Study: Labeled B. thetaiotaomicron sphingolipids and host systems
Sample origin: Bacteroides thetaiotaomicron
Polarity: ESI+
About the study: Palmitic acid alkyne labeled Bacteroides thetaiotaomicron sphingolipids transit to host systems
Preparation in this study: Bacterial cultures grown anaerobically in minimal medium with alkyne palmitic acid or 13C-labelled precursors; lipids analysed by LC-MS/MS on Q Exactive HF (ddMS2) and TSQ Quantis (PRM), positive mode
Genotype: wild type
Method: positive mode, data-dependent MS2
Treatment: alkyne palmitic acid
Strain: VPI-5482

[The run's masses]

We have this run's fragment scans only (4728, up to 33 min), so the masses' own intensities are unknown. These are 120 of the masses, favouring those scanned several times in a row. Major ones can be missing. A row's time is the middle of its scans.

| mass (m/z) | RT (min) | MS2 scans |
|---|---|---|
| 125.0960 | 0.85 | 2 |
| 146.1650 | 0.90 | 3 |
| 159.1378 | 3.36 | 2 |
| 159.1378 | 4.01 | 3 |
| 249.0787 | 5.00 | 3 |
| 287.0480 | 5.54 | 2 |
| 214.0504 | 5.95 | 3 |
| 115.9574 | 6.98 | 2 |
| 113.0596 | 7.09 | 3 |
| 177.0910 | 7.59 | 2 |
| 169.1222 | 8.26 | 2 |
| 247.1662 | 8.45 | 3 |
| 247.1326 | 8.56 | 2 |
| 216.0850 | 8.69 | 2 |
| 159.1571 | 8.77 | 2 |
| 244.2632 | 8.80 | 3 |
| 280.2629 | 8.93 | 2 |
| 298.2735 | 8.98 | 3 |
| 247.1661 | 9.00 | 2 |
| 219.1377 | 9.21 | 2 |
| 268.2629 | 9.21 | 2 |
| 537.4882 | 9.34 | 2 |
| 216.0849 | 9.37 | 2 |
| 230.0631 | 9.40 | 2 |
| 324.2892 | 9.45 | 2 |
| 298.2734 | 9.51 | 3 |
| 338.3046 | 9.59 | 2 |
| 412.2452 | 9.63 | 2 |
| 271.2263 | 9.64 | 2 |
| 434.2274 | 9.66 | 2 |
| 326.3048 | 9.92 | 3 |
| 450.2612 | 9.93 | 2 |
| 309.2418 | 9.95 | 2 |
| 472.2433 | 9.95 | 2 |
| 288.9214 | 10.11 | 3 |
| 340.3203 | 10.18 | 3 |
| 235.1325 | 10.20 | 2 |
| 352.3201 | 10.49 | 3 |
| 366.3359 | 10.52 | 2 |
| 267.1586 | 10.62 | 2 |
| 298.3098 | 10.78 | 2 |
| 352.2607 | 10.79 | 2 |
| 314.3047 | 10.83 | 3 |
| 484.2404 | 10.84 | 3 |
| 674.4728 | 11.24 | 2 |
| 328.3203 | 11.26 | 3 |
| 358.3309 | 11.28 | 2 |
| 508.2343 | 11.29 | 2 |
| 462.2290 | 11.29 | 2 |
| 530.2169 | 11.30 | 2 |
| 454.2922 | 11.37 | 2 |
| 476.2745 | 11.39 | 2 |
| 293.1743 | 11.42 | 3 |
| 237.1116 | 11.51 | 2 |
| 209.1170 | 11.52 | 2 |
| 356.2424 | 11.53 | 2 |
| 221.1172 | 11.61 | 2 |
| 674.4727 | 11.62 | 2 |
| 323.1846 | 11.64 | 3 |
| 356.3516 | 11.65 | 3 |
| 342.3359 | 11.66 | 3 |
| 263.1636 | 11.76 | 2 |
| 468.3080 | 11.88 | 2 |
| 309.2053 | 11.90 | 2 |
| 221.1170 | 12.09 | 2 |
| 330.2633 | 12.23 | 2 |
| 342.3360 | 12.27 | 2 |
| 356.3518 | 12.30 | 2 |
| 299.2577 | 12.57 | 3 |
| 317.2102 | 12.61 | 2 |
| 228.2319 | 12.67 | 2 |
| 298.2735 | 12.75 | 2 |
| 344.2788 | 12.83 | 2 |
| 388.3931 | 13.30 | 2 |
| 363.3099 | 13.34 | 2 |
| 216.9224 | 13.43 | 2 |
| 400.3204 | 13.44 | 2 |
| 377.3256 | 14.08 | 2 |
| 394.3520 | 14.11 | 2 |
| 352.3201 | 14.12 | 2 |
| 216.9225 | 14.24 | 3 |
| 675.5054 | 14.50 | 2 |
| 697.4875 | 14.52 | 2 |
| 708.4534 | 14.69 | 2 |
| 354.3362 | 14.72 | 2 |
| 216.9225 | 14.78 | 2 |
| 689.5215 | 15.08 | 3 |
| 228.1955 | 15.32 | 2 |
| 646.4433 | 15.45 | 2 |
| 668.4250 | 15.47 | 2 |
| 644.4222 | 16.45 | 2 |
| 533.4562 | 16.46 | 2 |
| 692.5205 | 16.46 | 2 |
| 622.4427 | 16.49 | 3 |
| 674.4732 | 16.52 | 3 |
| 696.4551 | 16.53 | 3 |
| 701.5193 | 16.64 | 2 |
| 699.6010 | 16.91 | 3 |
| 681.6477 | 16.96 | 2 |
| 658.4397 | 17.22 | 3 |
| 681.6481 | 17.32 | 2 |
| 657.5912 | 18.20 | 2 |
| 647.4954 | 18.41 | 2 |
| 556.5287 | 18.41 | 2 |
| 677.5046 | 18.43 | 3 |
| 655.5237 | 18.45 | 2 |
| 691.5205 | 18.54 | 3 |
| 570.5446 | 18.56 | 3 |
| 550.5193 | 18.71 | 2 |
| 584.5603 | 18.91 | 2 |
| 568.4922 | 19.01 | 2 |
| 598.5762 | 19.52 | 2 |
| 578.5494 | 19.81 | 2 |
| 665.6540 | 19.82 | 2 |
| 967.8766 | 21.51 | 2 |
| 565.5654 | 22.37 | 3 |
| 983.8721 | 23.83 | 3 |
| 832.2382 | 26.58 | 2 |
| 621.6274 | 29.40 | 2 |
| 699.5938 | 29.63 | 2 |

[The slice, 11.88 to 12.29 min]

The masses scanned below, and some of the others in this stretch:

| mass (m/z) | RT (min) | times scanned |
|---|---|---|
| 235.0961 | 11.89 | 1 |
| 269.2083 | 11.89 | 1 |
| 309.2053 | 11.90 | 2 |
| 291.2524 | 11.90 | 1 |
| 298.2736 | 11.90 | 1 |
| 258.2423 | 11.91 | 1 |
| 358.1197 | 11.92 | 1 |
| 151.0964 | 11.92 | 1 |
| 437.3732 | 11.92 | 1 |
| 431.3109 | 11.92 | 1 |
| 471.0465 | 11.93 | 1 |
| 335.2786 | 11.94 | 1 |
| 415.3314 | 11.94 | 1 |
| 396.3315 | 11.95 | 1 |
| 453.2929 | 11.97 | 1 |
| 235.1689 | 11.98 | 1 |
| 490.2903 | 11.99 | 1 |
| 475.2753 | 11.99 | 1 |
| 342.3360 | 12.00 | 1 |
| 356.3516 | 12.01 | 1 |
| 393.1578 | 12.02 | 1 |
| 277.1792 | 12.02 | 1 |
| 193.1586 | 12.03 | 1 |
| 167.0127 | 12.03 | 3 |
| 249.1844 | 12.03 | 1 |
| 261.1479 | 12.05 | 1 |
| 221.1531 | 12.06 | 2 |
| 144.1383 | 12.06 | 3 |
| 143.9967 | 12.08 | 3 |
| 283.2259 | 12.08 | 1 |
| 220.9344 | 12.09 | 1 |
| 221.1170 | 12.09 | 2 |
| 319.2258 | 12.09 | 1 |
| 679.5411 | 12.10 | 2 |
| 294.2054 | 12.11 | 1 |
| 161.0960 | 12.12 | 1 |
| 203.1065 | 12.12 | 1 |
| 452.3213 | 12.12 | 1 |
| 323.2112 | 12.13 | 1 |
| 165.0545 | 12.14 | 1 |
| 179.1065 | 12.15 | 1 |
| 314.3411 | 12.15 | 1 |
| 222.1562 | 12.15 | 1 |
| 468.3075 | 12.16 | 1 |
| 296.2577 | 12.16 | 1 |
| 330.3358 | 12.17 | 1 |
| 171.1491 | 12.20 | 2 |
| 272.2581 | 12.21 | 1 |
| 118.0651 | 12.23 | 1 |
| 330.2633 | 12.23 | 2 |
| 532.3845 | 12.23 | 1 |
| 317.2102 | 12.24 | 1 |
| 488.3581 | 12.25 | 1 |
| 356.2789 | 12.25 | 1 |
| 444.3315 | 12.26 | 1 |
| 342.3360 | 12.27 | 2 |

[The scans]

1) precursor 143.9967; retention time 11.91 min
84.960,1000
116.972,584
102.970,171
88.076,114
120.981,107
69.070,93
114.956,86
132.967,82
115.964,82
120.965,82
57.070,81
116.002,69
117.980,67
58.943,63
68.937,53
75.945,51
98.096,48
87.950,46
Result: Likely inorganic or metal-containing ion. Estimated probability 0.80.

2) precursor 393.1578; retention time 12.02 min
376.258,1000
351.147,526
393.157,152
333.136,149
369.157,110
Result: Losses from the precursor: C2H2O to 351.147, C2H4O2 to 333.136. No confident formula. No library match.

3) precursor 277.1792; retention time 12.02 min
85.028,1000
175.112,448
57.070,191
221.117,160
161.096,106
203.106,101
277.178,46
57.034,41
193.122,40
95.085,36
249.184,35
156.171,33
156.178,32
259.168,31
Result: Composition C17H25O3+; not identified further. Estimated probability 0.99.
Annotated peaks: 277.178 precursor; 221.117 C13H17O3+ (C4H8 lost); 203.106 C13H15O2+ (C4H10O lost); 193.122 C12H17O2+ (C5H8O lost); 175.112 C12H15O+; 161.096 C11H13O+; 85.028 C4H5O2+; 57.070 C4H9+; 57.034 C3H5O+

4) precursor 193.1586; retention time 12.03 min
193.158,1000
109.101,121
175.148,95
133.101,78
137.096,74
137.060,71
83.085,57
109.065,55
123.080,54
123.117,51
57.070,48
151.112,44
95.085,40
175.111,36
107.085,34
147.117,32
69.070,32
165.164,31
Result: Composition C13H21O+; not identified further. Estimated probability 1.00.
Annotated peaks: 193.158 precursor; 175.148 C13H19+ (H2O lost); 165.164 C12H21+ (CO lost); 151.112 C10H15O+ (C3H6 lost); 147.117 C11H15+ (C2H6O lost); 137.096 C9H13O+ (C4H8 lost); 133.101 C10H13+ (C3H8O lost); 123.117 C9H15+ (C4H6O lost); 123.080 C8H11O+ (C5H10 lost); 109.101 C8H13+ (C5H8O lost); 109.065 C7H9O+ (C6H12 lost); 107.085 C8H11+ (C5H10O lost); 95.085 C7H11+ (C6H10O lost); 83.085 C6H11+; 69.070 C5H9+; 57.070 C4H9+

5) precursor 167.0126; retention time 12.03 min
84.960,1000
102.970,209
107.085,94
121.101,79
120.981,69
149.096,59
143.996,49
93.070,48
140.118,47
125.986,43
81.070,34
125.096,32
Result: Probably not a sample metabolite as such: calcium adduct ion, CaC5H7N2O2+. Estimated probability 0.54.

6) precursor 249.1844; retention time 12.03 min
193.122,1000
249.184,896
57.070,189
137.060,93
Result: [M+H]+ of C16H24O2, probably 3',5'-Bis(tert-butyl)-4'-hydroxyacetophenone, CC(=O)c1cc(C(C)(C)C)c(O)c(C(C)(C)C)c1. Estimated probability 0.76.
Ranked candidates for C16H24O2 [M+H]+: 0.76 3',5'-Bis(tert-butyl)-4'-hydroxyacetophenone, CC(=O)c1cc(C(C)(C)C)c(O)c(C(C)(C)C)c1; 0.03 1-(3,5-ditert-butyl-2-hydroxyphenyl)ethanone, CC(=O)c1cc(C(C)(C)C)cc(C(C)(C)C)c1O; 0.03 7-tert-butyl-2,2,8-trimethyl-3,4-dihydrochromen-6-ol, Cc1c2c(cc(O)c1C(C)(C)C)CCC(C)(C)O2; 0.18 none of these
Annotated peaks: 249.184 precursor; 193.122 C12H17O2+ (piece *c1cc(C(C)=O)cc(C(C)(C)C)c1O); 137.060 C8H9O2+; 57.070 C4H9+ (piece *C(C)(C)C)

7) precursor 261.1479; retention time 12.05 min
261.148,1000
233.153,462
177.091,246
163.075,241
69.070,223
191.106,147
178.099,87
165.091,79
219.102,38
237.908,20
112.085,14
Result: Tentative composition C16H21O3+. Estimated probability 0.78.
Annotated peaks: 261.148 precursor; 233.153 C15H21O2+ (CO lost); 219.102 C13H15O3+ (C3H6 lost); 191.106 C12H15O2+ (C4H6O lost); 178.099 C11H14O2+•; 177.091 C11H13O2+ (C5H8O lost); 165.091 C10H13O2+ (C6H8O lost); 163.075 C10H11O2+ (C6H10O lost); 69.070 C5H9+

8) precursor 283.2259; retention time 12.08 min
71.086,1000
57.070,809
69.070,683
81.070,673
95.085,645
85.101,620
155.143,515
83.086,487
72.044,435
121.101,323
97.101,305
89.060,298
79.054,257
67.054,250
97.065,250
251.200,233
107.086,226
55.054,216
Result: Composition C17H31O3+; not identified further. Estimated probability 0.99.
Annotated peaks: 251.200 C16H27O2+ (CH4O lost); 155.143 C10H19O+; 121.101 C9H13+; 107.086 C8H11+; 97.101 C7H13+; 97.065 C6H9O+; 95.085 C7H11+; 85.101 C6H13+; 83.086 C6H11+; 81.070 C6H9+; 79.054 C6H7+; 71.086 C5H11+; 69.070 C5H9+; 67.054 C5H7+; 57.070 C4H9+; 55.054 C4H7+

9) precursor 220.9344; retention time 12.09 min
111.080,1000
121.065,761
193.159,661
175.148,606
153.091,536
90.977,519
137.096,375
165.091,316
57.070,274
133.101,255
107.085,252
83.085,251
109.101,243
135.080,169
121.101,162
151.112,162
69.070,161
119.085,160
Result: No confident formula. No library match.

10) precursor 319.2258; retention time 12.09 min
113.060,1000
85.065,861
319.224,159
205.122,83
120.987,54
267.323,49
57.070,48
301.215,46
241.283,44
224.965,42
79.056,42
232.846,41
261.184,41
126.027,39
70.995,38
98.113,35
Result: Ion C20H31O3+, likely [M+H]+ of C20H30O3; structure open. Estimated probability 0.72.
Ranked candidates for C20H30O3 [M+H]+: 0.21 1-(3,5-ditert-butyl-4-hydroxyphenyl)hexane-1,5-dione, CC(=O)CCCC(=O)c1cc(C(C)(C)C)c(O)c(C(C)(C)C)c1; 0.79 none of these
Annotated peaks: 319.224 precursor; 301.215 C20H29O2+ (H2O lost); 261.184 C17H25O2+ (C3H6O lost); 205.122 C13H17O2+; 113.060 C6H9O2+; 85.065 C5H9O+; 57.070 C4H9+

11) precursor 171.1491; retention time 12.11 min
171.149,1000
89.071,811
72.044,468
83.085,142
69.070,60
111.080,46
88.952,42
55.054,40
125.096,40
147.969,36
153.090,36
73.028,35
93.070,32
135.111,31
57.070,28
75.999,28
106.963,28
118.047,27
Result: Ion C9H19N2O+, likely [M+H]+ of C9H18N2O; structure open. Estimated probability 0.90.
Ranked candidates for C9H18N2O [M+H]+: 0.24 3-Cyclohexyl-1,1-dimethylurea, CN(C)C(=O)NC1CCCCC1; 0.76 none of these
Annotated peaks: 171.149 precursor; 125.096 C8H13O+ (CH6N2 lost); 111.080 C7H11O+ (C2H8N2 lost); 93.070 C7H9+; 89.071 C3H9N2O+ (C6H10 lost); 83.085 C6H11+ (C3H8N2O lost); 72.044 C3H6NO+ (C6H13N lost); 69.070 C5H9+; 55.054 C4H7+

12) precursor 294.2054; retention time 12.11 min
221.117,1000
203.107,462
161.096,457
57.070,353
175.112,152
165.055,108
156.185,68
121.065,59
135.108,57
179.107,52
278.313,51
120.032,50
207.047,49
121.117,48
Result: Composition C17H28NO3+; not identified further. Estimated probability 1.00. Class: Benzene and substituted derivatives.
Annotated peaks: 221.117 C13H17O3+ (C4H11N lost); 179.107 C11H15O2+; 175.112 C12H15O+; 165.055 C9H9O3+; 161.096 C11H13O+; 121.065 C8H9O+; 57.070 C4H9+

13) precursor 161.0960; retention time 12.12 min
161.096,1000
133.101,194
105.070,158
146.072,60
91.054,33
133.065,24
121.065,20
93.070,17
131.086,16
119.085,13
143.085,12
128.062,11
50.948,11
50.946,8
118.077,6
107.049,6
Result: Composition C11H13O+; not identified further. Estimated probability 1.00.
Annotated peaks: 161.096 precursor; 146.072 C10H10O+•; 143.085 C11H11+ (H2O lost); 133.101 C10H13+ (CO lost); 133.065 C9H9O+ (C2H4 lost); 131.086 C10H11+ (CH2O lost); 121.065 C8H9O+ (C3H4 lost); 119.085 C9H11+ (C2H2O lost); 105.070 C8H9+ (C3H4O lost); 93.070 C7H9+ (C4H4O lost); 91.054 C7H7+ (C4H6O lost)

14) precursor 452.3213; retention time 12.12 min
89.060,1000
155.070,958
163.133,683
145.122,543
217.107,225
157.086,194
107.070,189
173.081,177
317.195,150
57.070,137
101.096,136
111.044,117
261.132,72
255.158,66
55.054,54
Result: [M+NH4]+ of C22H42O8, probably Bis[2-(2-butoxyethoxy)ethyl] hexandioate, CCCCOCCOCCOC(=O)CCCCC(=O)OCCOCCOCCCC. Estimated probability 0.71.
Ranked candidates for C22H42O8 [M+NH4]+: 0.71 Bis[2-(2-butoxyethoxy)ethyl] hexandioate, CCCCOCCOCCOC(=O)CCCCC(=O)OCCOCCOCCCC; 0.03 bis[2-(2-butoxyethoxy)ethyl] 2-propylpropanedioate, CCCCOCCOCCOC(=O)C(CCC)C(=O)OCCOCCOCCCC; 0.26 none of these
Annotated peaks: 217.107 C10H17O5+; 173.081 C8H13O4+; 163.133 C8H19O3+ (piece *OCCOCCOCCCC); 157.086 C8H13O3+; 155.070 C8H11O3+; 145.122 C8H17O2+ (piece *CCOCCOCCCC); 111.044 C6H7O2+; 107.070 C4H11O3+; 101.096 C6H13O+ (piece *CCOCCCC); 89.060 C4H9O2+; 57.070 C4H9+ (piece *CCCC); 55.054 C4H7+

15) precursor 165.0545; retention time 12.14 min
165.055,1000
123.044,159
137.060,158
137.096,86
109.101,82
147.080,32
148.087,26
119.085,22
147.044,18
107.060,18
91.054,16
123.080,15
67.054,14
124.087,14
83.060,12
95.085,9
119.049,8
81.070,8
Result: Tentative composition C9H9O3+. Estimated probability 0.84.
Annotated peaks: 165.055 precursor; 147.044 C9H7O2+ (H2O lost); 137.060 C8H9O2+ (CO lost); 123.044 C7H7O2+ (C2H2O lost); 119.049 C8H7O+ (CH2O2 lost); 91.054 C7H7+ (C2H2O3 lost); 81.070 C6H9+ (C3O3 lost); 67.054 C5H7+ (C4H2O3 lost)

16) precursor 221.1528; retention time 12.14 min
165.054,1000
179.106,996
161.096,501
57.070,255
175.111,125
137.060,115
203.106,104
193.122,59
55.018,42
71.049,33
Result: Ion C14H21O2+, likely [M+H]+ of C14H20O2; structure open. Estimated probability 0.73.
Annotated peaks: 193.122 C12H17O2+ (C2H4 lost); 179.106 C11H15O2+ (C3H6 lost); 175.111 C12H15O+ (C2H6O lost); 161.096 C11H13O+ (C3H8O lost); 137.060 C8H9O2+ (C6H12 lost); 57.070 C4H9+; 55.018 C3H3O+

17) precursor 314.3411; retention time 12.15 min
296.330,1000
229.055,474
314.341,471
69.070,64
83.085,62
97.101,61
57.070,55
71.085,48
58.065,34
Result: A weak lead: SPB 20:0;O, C20H43NO, [M+H]+. Estimated probability 0.63.
Annotated peaks: 314.341 precursor; 296.330 C20H42N+ (H2O lost); 97.101 C7H13+; 83.085 C6H11+; 71.085 C5H11+; 69.070 C5H9+; 57.070 C4H9+

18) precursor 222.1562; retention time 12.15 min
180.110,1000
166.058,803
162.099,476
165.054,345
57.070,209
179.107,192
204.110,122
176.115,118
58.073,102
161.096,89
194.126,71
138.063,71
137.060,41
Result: Composition C14H21O2+; not identified further. What was isolated is the M+1 isotope of that ion.

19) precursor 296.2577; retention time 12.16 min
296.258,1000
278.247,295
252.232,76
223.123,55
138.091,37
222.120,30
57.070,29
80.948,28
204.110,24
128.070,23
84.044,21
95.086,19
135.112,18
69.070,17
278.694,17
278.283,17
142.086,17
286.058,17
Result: Tentative composition C18H34NO2+. Estimated probability 0.70.
Annotated peaks: 296.258 precursor; 278.247 C18H32NO+ (H2O lost); 252.232 C16H30NO+ (C2H4O lost); 142.086 C7H12NO2+; 138.091 C8H12NO+; 128.070 C6H10NO2+; 95.086 C7H11+; 84.044 C4H6NO+; 69.070 C5H9+; 57.070 C4H9+

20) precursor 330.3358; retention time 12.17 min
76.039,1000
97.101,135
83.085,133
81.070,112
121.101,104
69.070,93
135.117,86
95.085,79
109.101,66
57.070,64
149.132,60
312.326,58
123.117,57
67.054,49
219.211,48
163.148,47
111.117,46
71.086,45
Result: Composition C20H44NO2+; not identified further. Estimated probability 0.92.
Annotated peaks: 312.326 C20H42NO+ (H2O lost); 163.148 C12H19+; 149.132 C11H17+; 135.117 C10H15+; 123.117 C9H15+; 121.101 C9H13+; 111.117 C8H15+; 109.101 C8H13+; 97.101 C7H13+; 95.085 C7H11+; 83.085 C6H11+; 81.070 C6H9+; 71.086 C5H11+; 69.070 C5H9+; 67.054 C5H7+; 57.070 C4H9+

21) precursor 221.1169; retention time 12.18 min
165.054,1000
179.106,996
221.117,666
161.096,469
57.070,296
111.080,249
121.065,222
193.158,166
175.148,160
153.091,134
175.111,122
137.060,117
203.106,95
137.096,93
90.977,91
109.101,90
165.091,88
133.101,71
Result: Composition C13H17O3+; not identified further. Estimated probability 1.00.
Annotated peaks: 221.117 precursor; 203.106 C13H15O2+ (H2O lost); 179.106 C11H15O2+ (C2H2O lost); 175.111 C12H15O+ (CH2O2 lost); 165.091 C10H13O2+ (C3H4O lost); 165.054 C9H9O3+ (C4H8 lost); 161.096 C11H13O+ (C2H4O2 lost); 153.091 C9H13O2+ (C4H4O lost); 137.096 C9H13O+ (C4H4O2 lost); 137.060 C8H9O2+ (C5H8O lost); 133.101 C10H13+ (C3H4O3 lost); 121.065 C8H9O+; 111.080 C7H11O+; 109.101 C8H13+; 57.070 C4H9+

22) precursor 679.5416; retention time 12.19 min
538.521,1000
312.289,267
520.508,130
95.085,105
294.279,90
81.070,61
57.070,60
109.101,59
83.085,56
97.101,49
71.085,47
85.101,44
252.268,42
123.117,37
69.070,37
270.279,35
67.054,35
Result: Small ions: 109.101 C8H13+, 95.085 C7H11+, 83.085 C6H11+, 81.070 C6H9+, 57.070 C4H9+. Ranked ion formulas (unconfirmed): C43H71N2O4+ 0.16. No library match.

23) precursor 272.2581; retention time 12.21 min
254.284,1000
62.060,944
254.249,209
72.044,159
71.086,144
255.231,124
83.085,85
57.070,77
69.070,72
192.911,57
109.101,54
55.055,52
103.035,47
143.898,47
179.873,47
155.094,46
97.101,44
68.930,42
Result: N-acylethanolamine; NAE 14:0; C16H33NO2; [M+H]+.
Annotated peaks: 255.231 C16H31O2+ (NH3 lost); 109.101 C8H13+; 97.101 C7H13+; 83.085 C6H11+; 72.044 C3H6NO+; 71.086 C5H11+; 69.070 C5H9+; 62.060 C2H8NO+; 57.070 C4H9+; 55.055 C4H7+

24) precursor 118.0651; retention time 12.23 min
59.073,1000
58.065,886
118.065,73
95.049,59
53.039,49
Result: Composition C8H8N+; not identified further.

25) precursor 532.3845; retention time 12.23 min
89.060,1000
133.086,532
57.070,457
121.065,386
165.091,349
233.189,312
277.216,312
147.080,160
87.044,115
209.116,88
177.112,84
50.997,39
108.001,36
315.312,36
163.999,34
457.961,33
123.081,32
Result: [M+NH4]+ of C28H50O8, probably CC(C)(C)CC(C)(C)c1ccc(OCCOCCOCCOCCOCCOCCOCCO)cc1. Estimated probability 0.78. Class: Benzene and substituted derivatives.
Ranked candidates for C28H50O8 [M+NH4]+: 0.78 CC(C)(C)CC(C)(C)c1ccc(OCCOCCOCCOCCOCCOCCOCCO)cc1; 0.22 none of these
Annotated peaks: 277.216 C18H29O2+ (piece *CCOCCOc1ccc(C(C)(C)CC(C)(C)C)cc1); 233.189 C16H25O+ (piece *CCOc1ccc(C(C)(C)CC(C)(C)C)cc1); 209.116 C12H17O3+; 165.091 C10H13O2+; 147.080 C10H11O+; 121.065 C8H9O+; 87.044 C4H7O2+; 57.070 C4H9+ (piece *C(C)(C)C)

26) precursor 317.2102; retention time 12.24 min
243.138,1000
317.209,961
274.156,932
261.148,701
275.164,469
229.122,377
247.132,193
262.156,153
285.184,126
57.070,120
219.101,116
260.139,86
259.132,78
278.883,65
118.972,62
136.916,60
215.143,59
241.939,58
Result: Losses from the precursor: CH4O to 285.184, C3H6 to 275.164, C4H8 to 261.148. Small ions: 57.070 C4H9+. Ranked ion formulas (unconfirmed): C20H29O3+ 0.45. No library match.

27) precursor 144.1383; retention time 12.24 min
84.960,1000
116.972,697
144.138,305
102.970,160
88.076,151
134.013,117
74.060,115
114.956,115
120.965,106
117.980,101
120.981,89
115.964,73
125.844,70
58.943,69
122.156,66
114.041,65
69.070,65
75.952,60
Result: Ion C8H18NO+, likely [M+H]+ of C8H17NO; structure open. Much of the strong signal is not assigned to this ion.

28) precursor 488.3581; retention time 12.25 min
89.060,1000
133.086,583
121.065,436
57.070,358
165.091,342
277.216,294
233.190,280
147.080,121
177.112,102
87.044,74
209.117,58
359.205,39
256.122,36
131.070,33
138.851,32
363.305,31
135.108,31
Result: [M+NH4]+ of C26H46O7, probably CC(C)(C)CC(C)(C)c1ccc(OCCOCCOCCOCCOCCOCCO)cc1. Estimated probability 0.77. Class: Benzene and substituted derivatives.
Ranked candidates for C26H46O7 [M+NH4]+: 0.77 CC(C)(C)CC(C)(C)c1ccc(OCCOCCOCCOCCOCCOCCO)cc1; 0.23 none of these
Annotated peaks: 233.190 C16H25O+ (piece *CCOc1ccc(C(C)(C)CC(C)(C)C)cc1); 209.117 C12H17O3+; 165.091 C10H13O2+; 147.080 C10H11O+; 121.065 C8H9O+; 87.044 C4H7O2+; 57.070 C4H9+ (piece *C(C)(C)C)

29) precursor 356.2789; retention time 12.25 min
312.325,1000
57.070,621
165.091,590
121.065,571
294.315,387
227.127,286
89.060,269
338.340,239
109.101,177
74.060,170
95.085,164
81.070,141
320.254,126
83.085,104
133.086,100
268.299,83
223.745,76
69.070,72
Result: Tentative composition C20H38NO4+. Estimated probability 0.90.
Annotated peaks: 268.299 C18H38N+ (C2O4 lost); 227.127 C12H19O4+; 165.091 C10H13O2+; 121.065 C8H9O+; 109.101 C8H13+; 95.085 C7H11+; 83.085 C6H11+; 81.070 C6H9+; 69.070 C5H9+; 57.070 C4H9+

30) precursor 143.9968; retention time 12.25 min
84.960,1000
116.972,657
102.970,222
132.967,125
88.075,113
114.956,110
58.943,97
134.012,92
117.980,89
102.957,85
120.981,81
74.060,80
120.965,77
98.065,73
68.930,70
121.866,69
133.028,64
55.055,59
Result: Likely inorganic or metal-containing ion. Estimated probability 0.80.

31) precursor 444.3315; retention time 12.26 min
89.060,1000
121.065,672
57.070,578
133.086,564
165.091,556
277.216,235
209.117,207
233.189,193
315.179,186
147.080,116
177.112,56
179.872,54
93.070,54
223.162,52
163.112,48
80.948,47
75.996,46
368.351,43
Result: [M+NH4]+ of C24H42O6, probably CC(C)(C)CC(C)(C)c1ccc(OCCOCCOCCOCCOCCO)cc1. Estimated probability 0.75. Class: Benzene and substituted derivatives.
Ranked candidates for C24H42O6 [M+NH4]+: 0.75 CC(C)(C)CC(C)(C)c1ccc(OCCOCCOCCOCCOCCO)cc1; 0.25 none of these
Annotated peaks: 315.179 C16H27O6+ (piece *c1ccc(OCCOCCOCCOCCOCCO)cc1); 233.189 C16H25O+ (piece *CCOc1ccc(C(C)(C)CC(C)(C)C)cc1); 209.117 C12H17O3+; 165.091 C10H13O2+; 163.112 C11H15O+; 147.080 C10H11O+; 121.065 C8H9O+; 93.070 C7H9+; 57.070 C4H9+ (piece *C(C)(C)C)

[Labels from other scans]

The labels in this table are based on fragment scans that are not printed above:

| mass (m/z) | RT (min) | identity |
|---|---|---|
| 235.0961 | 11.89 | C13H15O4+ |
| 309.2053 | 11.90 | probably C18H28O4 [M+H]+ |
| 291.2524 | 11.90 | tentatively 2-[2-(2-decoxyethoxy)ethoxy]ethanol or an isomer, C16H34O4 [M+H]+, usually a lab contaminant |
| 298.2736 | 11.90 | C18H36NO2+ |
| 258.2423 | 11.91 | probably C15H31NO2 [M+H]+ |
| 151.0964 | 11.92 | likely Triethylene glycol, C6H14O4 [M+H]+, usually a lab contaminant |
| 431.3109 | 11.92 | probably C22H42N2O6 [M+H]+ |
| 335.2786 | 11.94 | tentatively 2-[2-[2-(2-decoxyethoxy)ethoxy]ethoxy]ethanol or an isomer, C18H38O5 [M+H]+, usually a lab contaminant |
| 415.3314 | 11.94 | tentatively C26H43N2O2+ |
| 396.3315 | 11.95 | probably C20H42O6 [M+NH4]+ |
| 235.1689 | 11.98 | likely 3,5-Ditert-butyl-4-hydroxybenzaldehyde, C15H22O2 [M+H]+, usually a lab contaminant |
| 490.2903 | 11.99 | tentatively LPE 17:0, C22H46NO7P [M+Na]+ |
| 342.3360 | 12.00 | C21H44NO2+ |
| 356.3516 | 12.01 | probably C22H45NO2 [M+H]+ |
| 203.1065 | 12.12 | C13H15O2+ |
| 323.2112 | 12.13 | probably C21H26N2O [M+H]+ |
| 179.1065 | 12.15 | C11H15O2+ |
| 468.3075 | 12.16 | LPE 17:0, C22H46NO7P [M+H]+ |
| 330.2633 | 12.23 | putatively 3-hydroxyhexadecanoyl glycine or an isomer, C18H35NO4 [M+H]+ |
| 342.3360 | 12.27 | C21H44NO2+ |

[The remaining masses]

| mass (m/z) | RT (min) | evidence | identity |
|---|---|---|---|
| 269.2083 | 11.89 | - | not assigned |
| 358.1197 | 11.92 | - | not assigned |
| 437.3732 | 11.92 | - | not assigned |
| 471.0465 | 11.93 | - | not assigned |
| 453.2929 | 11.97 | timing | probably [M+Na]+ of the molecule that gives 431.3109 (C22H42N2O6) |
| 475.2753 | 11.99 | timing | probably [M+2Na-H]+ of the molecule that gives 431.3109 (C22H42N2O6) |
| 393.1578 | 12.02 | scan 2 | not assigned |
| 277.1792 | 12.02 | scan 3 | C17H25O3+ |
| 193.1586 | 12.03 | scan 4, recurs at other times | C13H21O+ (perhaps background, or a peak's tail) |
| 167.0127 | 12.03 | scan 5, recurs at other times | probably a calcium adduct ion (perhaps background, or a peak's tail) |
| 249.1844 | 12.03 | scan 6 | likely 3',5'-Bis(tert-butyl)-4'-hydroxyacetophenone, C16H24O2 [M+H]+, usually a lab contaminant |
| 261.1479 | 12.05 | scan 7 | tentatively C16H21O3+ |
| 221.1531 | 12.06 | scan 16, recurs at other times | probably C14H20O2 [M+H]+ (perhaps background, or a peak's tail) |
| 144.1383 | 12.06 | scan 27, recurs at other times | probably C8H17NO [M+H]+ (the spectrum may be mixed) (perhaps background, or a peak's tail) |
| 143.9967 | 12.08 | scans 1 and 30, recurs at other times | probably an inorganic or metal-containing ion (perhaps background, or a peak's tail) |
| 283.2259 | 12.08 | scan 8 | C17H31O3+ |
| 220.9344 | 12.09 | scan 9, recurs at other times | not assigned (perhaps background, or a peak's tail) |
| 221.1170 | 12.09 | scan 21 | C13H17O3+ |
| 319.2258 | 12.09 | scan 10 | probably C20H30O3 [M+H]+ |
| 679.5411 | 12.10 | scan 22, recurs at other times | not assigned (perhaps background, or a peak's tail) |
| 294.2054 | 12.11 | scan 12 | C17H28NO3+ |
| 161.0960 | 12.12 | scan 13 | C11H13O+ |
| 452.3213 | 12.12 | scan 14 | likely Bis[2-(2-butoxyethoxy)ethyl] hexandioate, C22H42O8 [M+NH4]+, usually a lab contaminant |
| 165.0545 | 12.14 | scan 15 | tentatively C9H9O3+ |
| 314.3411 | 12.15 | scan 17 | tentatively SPB 20:0;O, C20H43NO [M+H]+ |
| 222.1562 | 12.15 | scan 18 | perhaps an isotope peak of C14H21O2+ |
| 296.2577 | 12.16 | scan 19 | tentatively C18H34NO2+ |
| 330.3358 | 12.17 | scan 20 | C20H44NO2+ |
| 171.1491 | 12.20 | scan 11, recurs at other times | probably C9H18N2O [M+H]+ (perhaps background, or a peak's tail) |
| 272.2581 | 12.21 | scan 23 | NAE 14:0, C16H33NO2 [M+H]+ |
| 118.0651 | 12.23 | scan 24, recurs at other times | probably C8H8N+ (perhaps background, or a peak's tail) |
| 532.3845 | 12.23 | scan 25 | likely CC(C)(C)CC(C)(C)c1ccc(OCCOCCOCCOCCOCCOCCOCCO)cc1, C28H50O8 [M+NH4]+, usually a lab contaminant |
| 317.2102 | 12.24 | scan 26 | not assigned |
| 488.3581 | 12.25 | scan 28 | likely CC(C)(C)CC(C)(C)c1ccc(OCCOCCOCCOCCOCCOCCO)cc1, C26H46O7 [M+NH4]+, usually a lab contaminant |
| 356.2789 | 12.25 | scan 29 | tentatively C20H38NO4+ |
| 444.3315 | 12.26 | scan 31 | likely CC(C)(C)CC(C)(C)c1ccc(OCCOCCOCCOCCOCCO)cc1, C24H42O6 [M+NH4]+, usually a lab contaminant |

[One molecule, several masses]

- At 11.92 min, 3 masses probably come from one molecule, C22H42N2O6: 431.3109 [M+H]+, 453.2929 [M+Na]+ and 475.2753 [M+2Na-H]+.